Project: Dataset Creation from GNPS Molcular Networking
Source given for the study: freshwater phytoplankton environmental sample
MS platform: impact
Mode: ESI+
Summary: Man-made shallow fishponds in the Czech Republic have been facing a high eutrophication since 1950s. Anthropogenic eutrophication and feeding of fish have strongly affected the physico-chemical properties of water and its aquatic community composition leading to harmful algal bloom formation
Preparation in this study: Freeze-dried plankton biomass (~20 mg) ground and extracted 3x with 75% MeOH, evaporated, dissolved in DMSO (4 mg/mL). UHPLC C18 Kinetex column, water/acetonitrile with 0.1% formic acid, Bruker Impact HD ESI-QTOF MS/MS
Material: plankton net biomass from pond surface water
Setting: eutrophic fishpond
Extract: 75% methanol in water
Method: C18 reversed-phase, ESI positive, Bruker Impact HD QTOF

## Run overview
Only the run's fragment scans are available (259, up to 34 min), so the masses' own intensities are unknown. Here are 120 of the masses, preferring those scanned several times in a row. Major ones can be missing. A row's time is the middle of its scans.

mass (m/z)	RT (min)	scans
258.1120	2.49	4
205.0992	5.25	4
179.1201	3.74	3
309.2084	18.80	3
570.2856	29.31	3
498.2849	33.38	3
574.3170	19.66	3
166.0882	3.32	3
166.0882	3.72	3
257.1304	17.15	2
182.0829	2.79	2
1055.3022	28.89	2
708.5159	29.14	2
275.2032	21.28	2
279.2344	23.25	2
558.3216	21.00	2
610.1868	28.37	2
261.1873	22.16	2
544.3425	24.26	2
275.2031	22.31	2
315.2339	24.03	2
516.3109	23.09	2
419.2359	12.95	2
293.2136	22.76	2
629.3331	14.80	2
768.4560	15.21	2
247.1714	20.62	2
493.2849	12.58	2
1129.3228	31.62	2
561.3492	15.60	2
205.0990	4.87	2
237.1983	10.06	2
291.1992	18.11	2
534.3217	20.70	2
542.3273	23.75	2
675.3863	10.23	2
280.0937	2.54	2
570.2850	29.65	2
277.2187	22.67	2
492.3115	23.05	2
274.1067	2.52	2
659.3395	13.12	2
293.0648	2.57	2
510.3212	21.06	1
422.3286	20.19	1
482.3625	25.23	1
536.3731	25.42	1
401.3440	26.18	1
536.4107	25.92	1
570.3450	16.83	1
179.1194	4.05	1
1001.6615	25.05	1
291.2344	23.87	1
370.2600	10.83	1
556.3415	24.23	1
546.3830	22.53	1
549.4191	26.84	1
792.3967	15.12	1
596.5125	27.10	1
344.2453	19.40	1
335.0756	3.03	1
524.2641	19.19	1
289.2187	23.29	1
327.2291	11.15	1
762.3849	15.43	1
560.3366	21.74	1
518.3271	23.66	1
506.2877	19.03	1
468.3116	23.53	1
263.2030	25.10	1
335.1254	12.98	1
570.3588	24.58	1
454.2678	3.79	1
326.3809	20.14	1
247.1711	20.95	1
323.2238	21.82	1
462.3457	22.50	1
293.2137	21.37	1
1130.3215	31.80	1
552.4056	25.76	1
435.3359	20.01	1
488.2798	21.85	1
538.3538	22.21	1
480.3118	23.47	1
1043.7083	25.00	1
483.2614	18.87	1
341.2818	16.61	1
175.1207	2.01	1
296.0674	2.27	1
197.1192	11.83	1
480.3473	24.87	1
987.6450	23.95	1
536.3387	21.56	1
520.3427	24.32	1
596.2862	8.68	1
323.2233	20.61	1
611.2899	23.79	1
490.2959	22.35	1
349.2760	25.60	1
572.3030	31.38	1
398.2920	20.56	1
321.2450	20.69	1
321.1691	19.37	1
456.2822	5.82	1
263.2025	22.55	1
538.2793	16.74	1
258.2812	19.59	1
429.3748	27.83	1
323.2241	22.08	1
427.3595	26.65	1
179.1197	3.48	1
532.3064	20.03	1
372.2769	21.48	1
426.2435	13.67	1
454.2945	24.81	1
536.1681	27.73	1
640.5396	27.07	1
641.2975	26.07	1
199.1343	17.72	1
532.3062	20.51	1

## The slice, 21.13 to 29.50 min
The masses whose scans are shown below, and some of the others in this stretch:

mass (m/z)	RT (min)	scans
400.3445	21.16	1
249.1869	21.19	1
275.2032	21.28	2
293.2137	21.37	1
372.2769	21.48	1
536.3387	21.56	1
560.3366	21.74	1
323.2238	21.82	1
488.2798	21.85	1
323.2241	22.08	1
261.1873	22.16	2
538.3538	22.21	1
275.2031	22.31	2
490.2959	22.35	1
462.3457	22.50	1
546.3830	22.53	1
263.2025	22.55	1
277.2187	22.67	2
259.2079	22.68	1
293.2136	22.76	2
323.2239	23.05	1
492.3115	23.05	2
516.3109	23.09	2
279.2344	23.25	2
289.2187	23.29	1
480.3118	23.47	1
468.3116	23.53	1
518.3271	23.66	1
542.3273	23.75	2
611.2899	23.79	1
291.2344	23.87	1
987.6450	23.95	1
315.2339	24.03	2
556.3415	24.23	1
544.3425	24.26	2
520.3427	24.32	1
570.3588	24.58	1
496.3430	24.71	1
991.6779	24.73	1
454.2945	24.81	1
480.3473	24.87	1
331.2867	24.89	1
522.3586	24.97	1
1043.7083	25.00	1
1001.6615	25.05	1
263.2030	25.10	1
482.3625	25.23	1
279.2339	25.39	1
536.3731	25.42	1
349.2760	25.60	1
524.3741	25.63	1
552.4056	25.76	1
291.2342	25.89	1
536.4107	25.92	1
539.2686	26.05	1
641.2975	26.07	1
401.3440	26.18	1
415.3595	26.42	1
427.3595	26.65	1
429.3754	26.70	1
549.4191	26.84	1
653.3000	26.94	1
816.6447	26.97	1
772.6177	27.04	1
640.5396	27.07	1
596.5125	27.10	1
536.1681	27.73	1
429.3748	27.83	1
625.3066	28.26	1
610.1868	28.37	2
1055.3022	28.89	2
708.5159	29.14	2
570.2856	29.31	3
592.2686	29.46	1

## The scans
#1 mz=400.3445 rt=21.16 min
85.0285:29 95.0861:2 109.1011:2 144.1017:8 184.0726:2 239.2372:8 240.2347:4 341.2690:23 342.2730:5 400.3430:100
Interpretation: Assigned ions: 341.2690 C20H37O4+, 144.1017 C7H14NO2+, 85.0285 C4H5O2+. CAR 16:0, C23H45NO4, [M+H]+; acylcarnitine by its class-specific fragments. Branching and the place of the chain on the backbone are not determined.

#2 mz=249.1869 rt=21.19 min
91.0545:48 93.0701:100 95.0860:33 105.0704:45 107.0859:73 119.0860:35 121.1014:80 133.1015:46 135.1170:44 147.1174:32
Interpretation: Ion formula C16H25O2+; adduct and structure open. Estimated probability 1.00.

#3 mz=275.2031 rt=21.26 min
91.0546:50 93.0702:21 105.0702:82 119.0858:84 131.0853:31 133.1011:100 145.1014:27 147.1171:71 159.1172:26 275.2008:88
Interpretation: Assigned product ions: 147.1171 C11H15+, 133.1011 C10H13+, 131.0853 C10H11+, 119.0858 C9H11+, 105.0702 C8H9+, 91.0546 C7H7+. Ion formula C18H27O2+; adduct and structure open. Estimated probability 1.00. Class: Fatty Acyls.

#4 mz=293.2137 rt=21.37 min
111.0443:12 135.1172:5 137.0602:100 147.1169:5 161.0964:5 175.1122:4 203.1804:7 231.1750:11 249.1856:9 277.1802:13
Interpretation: Fragment formulas: 277.1802 C17H25O3+, 231.1750 C16H23O+, 137.0602 C8H9O2+, 111.0443 C6H7O2+. Level 4: C18H29O3+.

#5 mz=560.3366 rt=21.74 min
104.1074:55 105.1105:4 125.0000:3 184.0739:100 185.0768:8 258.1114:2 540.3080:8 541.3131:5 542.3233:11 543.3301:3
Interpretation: Losses from the precursor: H2O to 542.3233. Assigned ions: 184.0739 C5H15NO4P+, 104.1074 C5H14NO+. Ion C28H51NO8P+, likely [M+H]+ of C28H50NO8P; structure open. Estimated probability 0.98. Class: Glycerophospholipids.

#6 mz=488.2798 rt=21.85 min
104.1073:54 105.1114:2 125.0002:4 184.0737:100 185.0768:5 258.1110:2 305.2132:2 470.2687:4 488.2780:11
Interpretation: Fragments: 470.2687 C24H41NO6P+, 184.0737 C5H15NO4P+, 104.1073 C5H14NO+. Lipid: LPC 16:4 (C24H42NO7P, [M+H]+).

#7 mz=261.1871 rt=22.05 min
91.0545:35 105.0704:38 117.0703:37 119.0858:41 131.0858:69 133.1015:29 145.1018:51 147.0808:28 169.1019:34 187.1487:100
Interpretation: Assigned product ions: 187.1487 C14H19+, 145.1018 C11H13+, 131.0858 C10H11+, 119.0858 C9H11+, 117.0703 C9H9+, 105.0704 C8H9+. Ion formula C17H25O2+; adduct and structure open. Estimated probability 1.00.

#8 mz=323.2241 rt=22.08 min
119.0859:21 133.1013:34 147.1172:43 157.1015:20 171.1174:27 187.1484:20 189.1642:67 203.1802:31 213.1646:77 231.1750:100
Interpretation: Assigned product ions: 231.1750 C16H23O+, 213.1646 C16H21+. Ion formula C19H31O4+; adduct and structure open. Estimated probability 1.00.

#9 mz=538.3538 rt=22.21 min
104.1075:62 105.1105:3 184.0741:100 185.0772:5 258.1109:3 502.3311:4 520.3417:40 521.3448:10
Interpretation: Losses from the precursor: H2O to 520.3417. Fragments: 184.0741 C5H15NO4P+, 104.1075 C5H14NO+. Probably LPC 18:1;O, C26H52NO8P, as [M+H]+. Estimated probability 0.89.

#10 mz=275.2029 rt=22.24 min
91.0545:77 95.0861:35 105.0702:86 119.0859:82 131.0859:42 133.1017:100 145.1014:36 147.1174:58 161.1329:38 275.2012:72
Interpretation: Fragment formulas: 133.1017 C10H13+, 119.0859 C9H11+, 105.0702 C8H9+. Ion formula C18H27O2+; adduct and structure open. Estimated probability 1.00. Class: Fatty Acyls.

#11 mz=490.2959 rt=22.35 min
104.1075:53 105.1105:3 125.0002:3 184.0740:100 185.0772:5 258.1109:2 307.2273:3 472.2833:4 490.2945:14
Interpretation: Fragments are those of a lysophosphatidylcholine. Mass fits LPC 16:3, C24H44NO7P, as [M+H]+.

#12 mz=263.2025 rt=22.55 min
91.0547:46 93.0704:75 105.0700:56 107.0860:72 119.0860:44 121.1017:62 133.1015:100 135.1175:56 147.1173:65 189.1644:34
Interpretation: Assigned product ions: 147.1173 C11H15+, 133.1015 C10H13+, 107.0860 C8H11+, 93.0704 C7H9+. Ion formula C17H27O2+; adduct and structure open. Estimated probability 1.00.

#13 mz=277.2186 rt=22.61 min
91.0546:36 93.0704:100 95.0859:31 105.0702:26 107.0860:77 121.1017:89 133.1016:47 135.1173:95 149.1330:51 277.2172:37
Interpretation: Assigned product ions: 135.1173 C10H15+, 121.1017 C9H13+, 93.0704 C7H9+. Ion formula C18H29O2+; adduct and structure open. Estimated probability 1.00.

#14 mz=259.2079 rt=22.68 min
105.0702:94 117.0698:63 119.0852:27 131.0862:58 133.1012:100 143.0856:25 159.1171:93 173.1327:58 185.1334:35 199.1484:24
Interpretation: Peaks explained: 159.1171 C12H15+, 133.1012 C10H13+, 117.0698 C9H9+, 105.0702 C8H9+. Ion formula C18H27O+; adduct and structure open. Estimated probability 1.00. Class: Fatty Acyls.

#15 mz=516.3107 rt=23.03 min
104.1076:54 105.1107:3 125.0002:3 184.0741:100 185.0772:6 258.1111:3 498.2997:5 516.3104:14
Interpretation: Fragment formulas: 184.0741 C5H15NO4P+, 104.1076 C5H14NO+. Level 3: LPC 18:4 | C26H46NO7P | [M+H]+.

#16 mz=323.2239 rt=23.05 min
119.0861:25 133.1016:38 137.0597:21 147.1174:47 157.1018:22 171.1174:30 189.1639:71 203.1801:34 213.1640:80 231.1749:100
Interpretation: Fragment formulas: 231.1749 C16H23O+, 213.1640 C16H21+, 203.1801 C15H23+, 189.1639 C14H21+, 147.1174 C11H15+, 133.1016 C10H13+. Ion formula C19H31O4+; adduct and structure open. Estimated probability 1.00.

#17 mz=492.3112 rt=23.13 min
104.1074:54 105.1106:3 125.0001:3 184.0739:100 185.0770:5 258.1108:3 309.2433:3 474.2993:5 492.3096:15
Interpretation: Assigned ions: 184.0739 C5H15NO4P+, 104.1074 C5H14NO+. [M+H]+ of LPC 16:2, C24H46NO7P (rule-based lipid annotation).

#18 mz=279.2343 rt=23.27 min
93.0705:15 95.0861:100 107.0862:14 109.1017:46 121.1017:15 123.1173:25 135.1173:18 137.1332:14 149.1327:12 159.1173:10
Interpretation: Assigned product ions: 135.1173 C10H15+, 123.1173 C9H15+, 121.1017 C9H13+, 109.1017 C8H13+, 95.0861 C7H11+, 93.0705 C7H9+. Tentative: FA 18:3 (C18H30O2, [M+H]+). Class: fatty acid.

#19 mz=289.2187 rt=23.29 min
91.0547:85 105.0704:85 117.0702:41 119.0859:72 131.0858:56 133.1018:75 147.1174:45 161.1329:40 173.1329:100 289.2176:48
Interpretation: Fragment formulas: 173.1329 C13H17+, 133.1018 C10H13+, 131.0858 C10H11+, 119.0859 C9H11+, 105.0704 C8H9+, 91.0547 C7H7+. Ion formula C19H29O2+; adduct and structure open. Estimated probability 1.00.

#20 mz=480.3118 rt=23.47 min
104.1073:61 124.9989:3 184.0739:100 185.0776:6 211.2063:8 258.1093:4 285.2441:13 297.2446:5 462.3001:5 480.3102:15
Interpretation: Peaks explained: 285.2441 C17H33O3+, 211.2063 C14H27O+, 184.0739 C5H15NO4P+, 104.1073 C5H14NO+. lysophosphatidylcholine; LPC 15:1; C23H46NO7P; [M+H]+.

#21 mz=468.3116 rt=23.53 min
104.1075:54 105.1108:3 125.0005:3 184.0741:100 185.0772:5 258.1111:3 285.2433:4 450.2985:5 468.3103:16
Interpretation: Peaks explained: 450.2985 C22H45NO6P+, 184.0741 C5H15NO4P+, 104.1075 C5H14NO+. Level 3: LPC 14:0 | C22H46NO7P | [M+H]+.

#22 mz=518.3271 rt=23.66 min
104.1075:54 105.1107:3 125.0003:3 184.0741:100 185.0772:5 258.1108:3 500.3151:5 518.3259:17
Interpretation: Fragments are those of a lysophosphatidylcholine. Mass fits LPC 18:3, C26H48NO7P, as [M+H]+.

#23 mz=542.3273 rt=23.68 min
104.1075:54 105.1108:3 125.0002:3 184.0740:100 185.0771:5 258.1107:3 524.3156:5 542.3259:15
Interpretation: Fragments: 184.0740 C5H15NO4P+, 104.1075 C5H14NO+. lysophosphatidylcholine; LPC 20:5; C28H48NO7P; [M+H]+.

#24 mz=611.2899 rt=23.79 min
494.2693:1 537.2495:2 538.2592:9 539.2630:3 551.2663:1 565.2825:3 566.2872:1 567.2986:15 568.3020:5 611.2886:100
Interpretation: Fragments: 567.2986 C34H39N4O4+, 565.2825 C34H37N4O4+, 551.2663 C33H35N4O4+, 538.2592 C34H36NO5+, 537.2495 C32H33N4O4+, 494.2693 C33H36NO3+. Ion C35H39N4O6+, likely [M+H]+ of C35H38N4O6; structure open. Estimated probability 0.95. Class: Tetrapyrroles and derivatives.

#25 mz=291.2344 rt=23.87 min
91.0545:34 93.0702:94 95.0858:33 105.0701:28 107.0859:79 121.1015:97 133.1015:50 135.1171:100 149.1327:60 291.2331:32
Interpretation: Peaks explained: 149.1327 C11H17+, 135.1171 C10H15+, 133.1015 C10H13+, 121.1015 C9H13+, 107.0859 C8H11+, 93.0702 C7H9+. Ion formula C19H31O2+; adduct and structure open. Estimated probability 1.00. Class: Fatty Acyls.

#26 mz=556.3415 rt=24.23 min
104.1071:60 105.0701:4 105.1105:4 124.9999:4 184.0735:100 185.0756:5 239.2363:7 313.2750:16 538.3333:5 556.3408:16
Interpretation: Fragment formulas: 538.3333 C29H49NO6P+, 313.2750 C19H37O3+, 184.0735 C5H15NO4P+, 105.0701 C8H9+, 104.1071 C5H14NO+. lysophosphatidylcholine; LPC 21:5; C29H50NO7P; [M+H]+. Double-bond position and branching are not determined.

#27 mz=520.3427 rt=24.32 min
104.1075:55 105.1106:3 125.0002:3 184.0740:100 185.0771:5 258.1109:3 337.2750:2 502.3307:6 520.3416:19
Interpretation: Peaks explained: 502.3307 C26H49NO6P+, 184.0740 C5H15NO4P+, 104.1075 C5H14NO+. LPC 18:2, C26H50NO7P, [M+H]+; lysophosphatidylcholine by its class-specific fragments. The chain is known only by its carbons and double bonds.

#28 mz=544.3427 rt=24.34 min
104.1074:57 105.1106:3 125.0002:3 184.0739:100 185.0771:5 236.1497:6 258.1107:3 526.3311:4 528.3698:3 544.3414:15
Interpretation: Fragments: 526.3311 C28H49NO6P+, 184.0739 C5H15NO4P+, 104.1074 C5H14NO+. Fragments are those of a lysophosphatidylcholine. Mass fits LPC 20:4, C28H50NO7P, as [M+H]+.

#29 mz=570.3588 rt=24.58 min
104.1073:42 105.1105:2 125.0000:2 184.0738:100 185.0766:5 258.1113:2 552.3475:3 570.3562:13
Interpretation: Fragments: 184.0738 C5H15NO4P+, 104.1073 C5H14NO+. lysophosphatidylcholine; LPC 22:5; C30H52NO7P; [M+H]+.

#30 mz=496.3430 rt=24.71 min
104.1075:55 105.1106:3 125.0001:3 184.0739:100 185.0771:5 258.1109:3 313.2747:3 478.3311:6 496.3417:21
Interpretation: Fragments: 478.3311 C24H49NO6P+, 184.0739 C5H15NO4P+, 104.1075 C5H14NO+. Level 3: LPC 16:0 | C24H50NO7P | [M+H]+.

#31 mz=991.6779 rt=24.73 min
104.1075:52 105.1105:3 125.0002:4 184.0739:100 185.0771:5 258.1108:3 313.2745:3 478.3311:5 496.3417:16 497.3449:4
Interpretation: Appears at about the same time as scan 30, and the two masses fit one molecule, C24H50NO7P, as [M+H]+ there and [2M+H]+ here. The ion is then C48H101N2O14P2+.

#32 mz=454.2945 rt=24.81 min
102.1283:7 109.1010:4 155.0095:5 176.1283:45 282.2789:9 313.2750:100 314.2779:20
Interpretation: Fragments: 313.2750 C19H37O3+, 282.2789 C18H36NO+, 176.1283 C8H18NO3+, 109.1010 C8H13+, 102.1283 C6H16N+. lysophosphatidylethanolamine; LPE 16:0; C21H44NO7P; [M+H]+.

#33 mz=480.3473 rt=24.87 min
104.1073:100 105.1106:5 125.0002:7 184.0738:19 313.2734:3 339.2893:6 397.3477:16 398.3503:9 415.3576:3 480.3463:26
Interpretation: Peaks explained: 184.0738 C5H15NO4P+, 104.1073 C5H14NO+. Ion C24H51NO6P+, likely [M+H]+ of C24H50NO6P; structure open. Estimated probability 0.97. Class: Glycerophospholipids.

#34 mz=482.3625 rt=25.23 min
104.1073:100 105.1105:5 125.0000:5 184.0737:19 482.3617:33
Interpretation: Fragments: 184.0737 C5H15NO4P+, 125.0000 C2H6O4P+, 104.1073 C5H14NO+. Probably LPC O-16:0, C24H52NO6P, as [M+H]+. Estimated probability 0.84.

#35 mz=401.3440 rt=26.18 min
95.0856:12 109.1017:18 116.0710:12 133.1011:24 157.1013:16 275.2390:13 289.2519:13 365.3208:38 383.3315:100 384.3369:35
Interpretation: Losses from the precursor: H2O to 383.3315, 2 H2O to 365.3208. Peaks explained: 383.3315 C27H43O+, 365.3208 C27H41+. Ion C27H45O2+, likely [M+H]+ of C27H44O2; structure open. Estimated probability 0.82. Class: Steroids and steroid derivatives.
Chance of each structure for C27H44O2 [M+H]+: C=C1CCC(O)CC1=CC=C1C(O)CCC2(C)C1CCC2C(C)CCCC(C)C: 0.09; Cholesta-5,7-diene-1,3-diol, CC(C)CCCC(C)C1CCC2C3=CC=C4CC(O)CC(O)C4(C)C3CCC21C: 0.05; Colestolone, CC(C)CCCC(C)C1CC(=O)C2=C3CCC4CC(O)CCC4(C)C3CCC21C: 0.05; cholesta-5,7-dien-3beta,4beta-diol, CC(C)CCCC(C)C1CCC2C3=CC=C4C(O)C(O)CCC4(C)C3CCC21C: 0.04; not listed: 0.77

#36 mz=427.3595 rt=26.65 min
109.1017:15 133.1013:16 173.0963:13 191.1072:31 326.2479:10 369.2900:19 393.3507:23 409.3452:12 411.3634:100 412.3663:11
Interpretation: Peaks explained: 191.1072 C12H15O2+, 133.1013 C10H13+, 109.1017 C8H13+. Ion formula C29H47O2+; adduct and structure open.

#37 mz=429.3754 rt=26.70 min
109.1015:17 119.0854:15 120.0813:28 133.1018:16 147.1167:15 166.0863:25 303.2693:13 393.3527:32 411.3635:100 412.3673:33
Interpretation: Losses from the precursor: H2O to 411.3635, 2 H2O to 393.3527. Low-mass fragments fit 147.1167 C11H15+, 133.1018 C10H13+, 120.0813 C8H10N+, 119.0854 C9H11+, 109.1015 C8H13+. Possible markers: 120.0813 (phenylalanine immonium).

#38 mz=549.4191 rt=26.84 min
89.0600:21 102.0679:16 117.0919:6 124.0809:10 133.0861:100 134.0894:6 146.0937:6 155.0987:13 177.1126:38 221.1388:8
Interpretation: Low-mass fragments fit 117.0919 C6H13O2+, 89.0600 C4H9O2+. Possible markers: 89.0600 (polyethylene glycol unit).

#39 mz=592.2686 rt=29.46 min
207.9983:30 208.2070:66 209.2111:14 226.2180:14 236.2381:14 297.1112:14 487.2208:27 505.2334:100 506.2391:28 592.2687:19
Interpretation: Probably LPS 22:6, C28H44NO9P, as [M+Na]+. Another ion of the same compound would help confirm this. Estimated probability 0.79.

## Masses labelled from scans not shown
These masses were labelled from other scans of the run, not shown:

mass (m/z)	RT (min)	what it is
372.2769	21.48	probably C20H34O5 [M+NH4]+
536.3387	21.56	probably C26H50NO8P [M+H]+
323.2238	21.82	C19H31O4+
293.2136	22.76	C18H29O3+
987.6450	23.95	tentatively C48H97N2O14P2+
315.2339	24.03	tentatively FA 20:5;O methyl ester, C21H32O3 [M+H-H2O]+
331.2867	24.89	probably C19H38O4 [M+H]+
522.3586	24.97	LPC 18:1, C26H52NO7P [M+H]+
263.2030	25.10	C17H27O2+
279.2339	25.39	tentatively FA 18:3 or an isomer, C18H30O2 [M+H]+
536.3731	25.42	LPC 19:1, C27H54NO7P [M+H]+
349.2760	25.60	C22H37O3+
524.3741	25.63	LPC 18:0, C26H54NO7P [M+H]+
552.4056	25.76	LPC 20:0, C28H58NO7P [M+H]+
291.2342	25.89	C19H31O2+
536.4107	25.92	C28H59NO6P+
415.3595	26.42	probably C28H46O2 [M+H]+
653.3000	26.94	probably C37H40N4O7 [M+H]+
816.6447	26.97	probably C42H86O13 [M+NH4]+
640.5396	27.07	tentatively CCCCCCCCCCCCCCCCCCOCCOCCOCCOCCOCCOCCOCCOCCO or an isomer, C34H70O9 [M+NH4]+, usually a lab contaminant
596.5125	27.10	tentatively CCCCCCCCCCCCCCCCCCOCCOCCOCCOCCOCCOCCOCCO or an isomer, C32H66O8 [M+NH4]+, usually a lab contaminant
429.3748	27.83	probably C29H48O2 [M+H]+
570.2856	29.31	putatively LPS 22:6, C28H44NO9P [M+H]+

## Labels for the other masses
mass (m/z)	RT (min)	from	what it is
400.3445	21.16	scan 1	CAR 16:0, C23H45NO4 [M+H]+
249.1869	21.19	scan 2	C16H25O2+
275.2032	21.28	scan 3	C18H27O2+
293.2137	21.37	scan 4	C18H29O3+
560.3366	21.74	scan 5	probably C28H50NO8P [M+H]+
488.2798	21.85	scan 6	LPC 16:4, C24H42NO7P [M+H]+
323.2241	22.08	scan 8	C19H31O4+
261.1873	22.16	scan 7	C17H25O2+
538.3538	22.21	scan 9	likely LPC 18:1;O, C26H52NO8P [M+H]+
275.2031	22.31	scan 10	C18H27O2+
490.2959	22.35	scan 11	LPC 16:3, C24H44NO7P [M+H]+
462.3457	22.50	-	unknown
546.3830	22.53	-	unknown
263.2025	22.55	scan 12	C17H27O2+
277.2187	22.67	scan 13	C18H29O2+
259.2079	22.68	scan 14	C18H27O+
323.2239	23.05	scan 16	C19H31O4+
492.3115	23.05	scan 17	LPC 16:2, C24H46NO7P [M+H]+
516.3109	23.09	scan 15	LPC 18:4, C26H46NO7P [M+H]+
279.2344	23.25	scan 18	tentatively FA 18:3 or an isomer, C18H30O2 [M+H]+
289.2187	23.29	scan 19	C19H29O2+
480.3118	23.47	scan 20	LPC 15:1, C23H46NO7P [M+H]+
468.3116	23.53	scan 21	LPC 14:0, C22H46NO7P [M+H]+
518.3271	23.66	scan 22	LPC 18:3, C26H48NO7P [M+H]+
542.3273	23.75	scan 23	LPC 20:5, C28H48NO7P [M+H]+
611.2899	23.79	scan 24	probably C35H38N4O6 [M+H]+
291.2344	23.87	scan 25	C19H31O2+
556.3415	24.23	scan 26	LPC 21:5, C29H50NO7P [M+H]+
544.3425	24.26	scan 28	LPC 20:4, C28H50NO7P [M+H]+
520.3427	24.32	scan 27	LPC 18:2, C26H50NO7P [M+H]+
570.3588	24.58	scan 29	LPC 22:5, C30H52NO7P [M+H]+
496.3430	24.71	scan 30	LPC 16:0, C24H50NO7P [M+H]+
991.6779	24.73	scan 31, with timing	probably [2M+H]+ of the molecule that gives 496.3430 (LPC 16:0)
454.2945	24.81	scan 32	LPE 16:0, C21H44NO7P [M+H]+
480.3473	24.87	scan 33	probably C24H50NO6P [M+H]+
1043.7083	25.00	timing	probably [2M+H]+ of the molecule that gives 522.3586 (LPC 18:1)
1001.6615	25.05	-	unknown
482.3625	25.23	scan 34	likely LPC O-16:0, C24H52NO6P [M+H]+
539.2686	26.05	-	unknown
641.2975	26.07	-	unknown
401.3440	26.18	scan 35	probably C27H44O2 [M+H]+
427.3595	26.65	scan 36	probably C29H47O2+
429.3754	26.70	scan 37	unknown
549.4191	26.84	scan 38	unknown
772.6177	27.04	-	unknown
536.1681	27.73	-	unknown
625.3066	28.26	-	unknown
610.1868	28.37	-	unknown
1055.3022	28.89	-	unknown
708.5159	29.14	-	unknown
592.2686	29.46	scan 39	likely LPS 22:6, C28H44NO9P [M+Na]+

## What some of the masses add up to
- At 24.71 min, 2 masses probably come from one molecule, LPC 16:0 (C24H50NO7P): 496.3430 [M+H]+ and 991.6779 [2M+H]+.
- At 24.97 min, 2 masses probably come from one molecule, LPC 18:1 (C26H52NO7P): 522.3586 [M+H]+ and 1043.7083 [2M+H]+.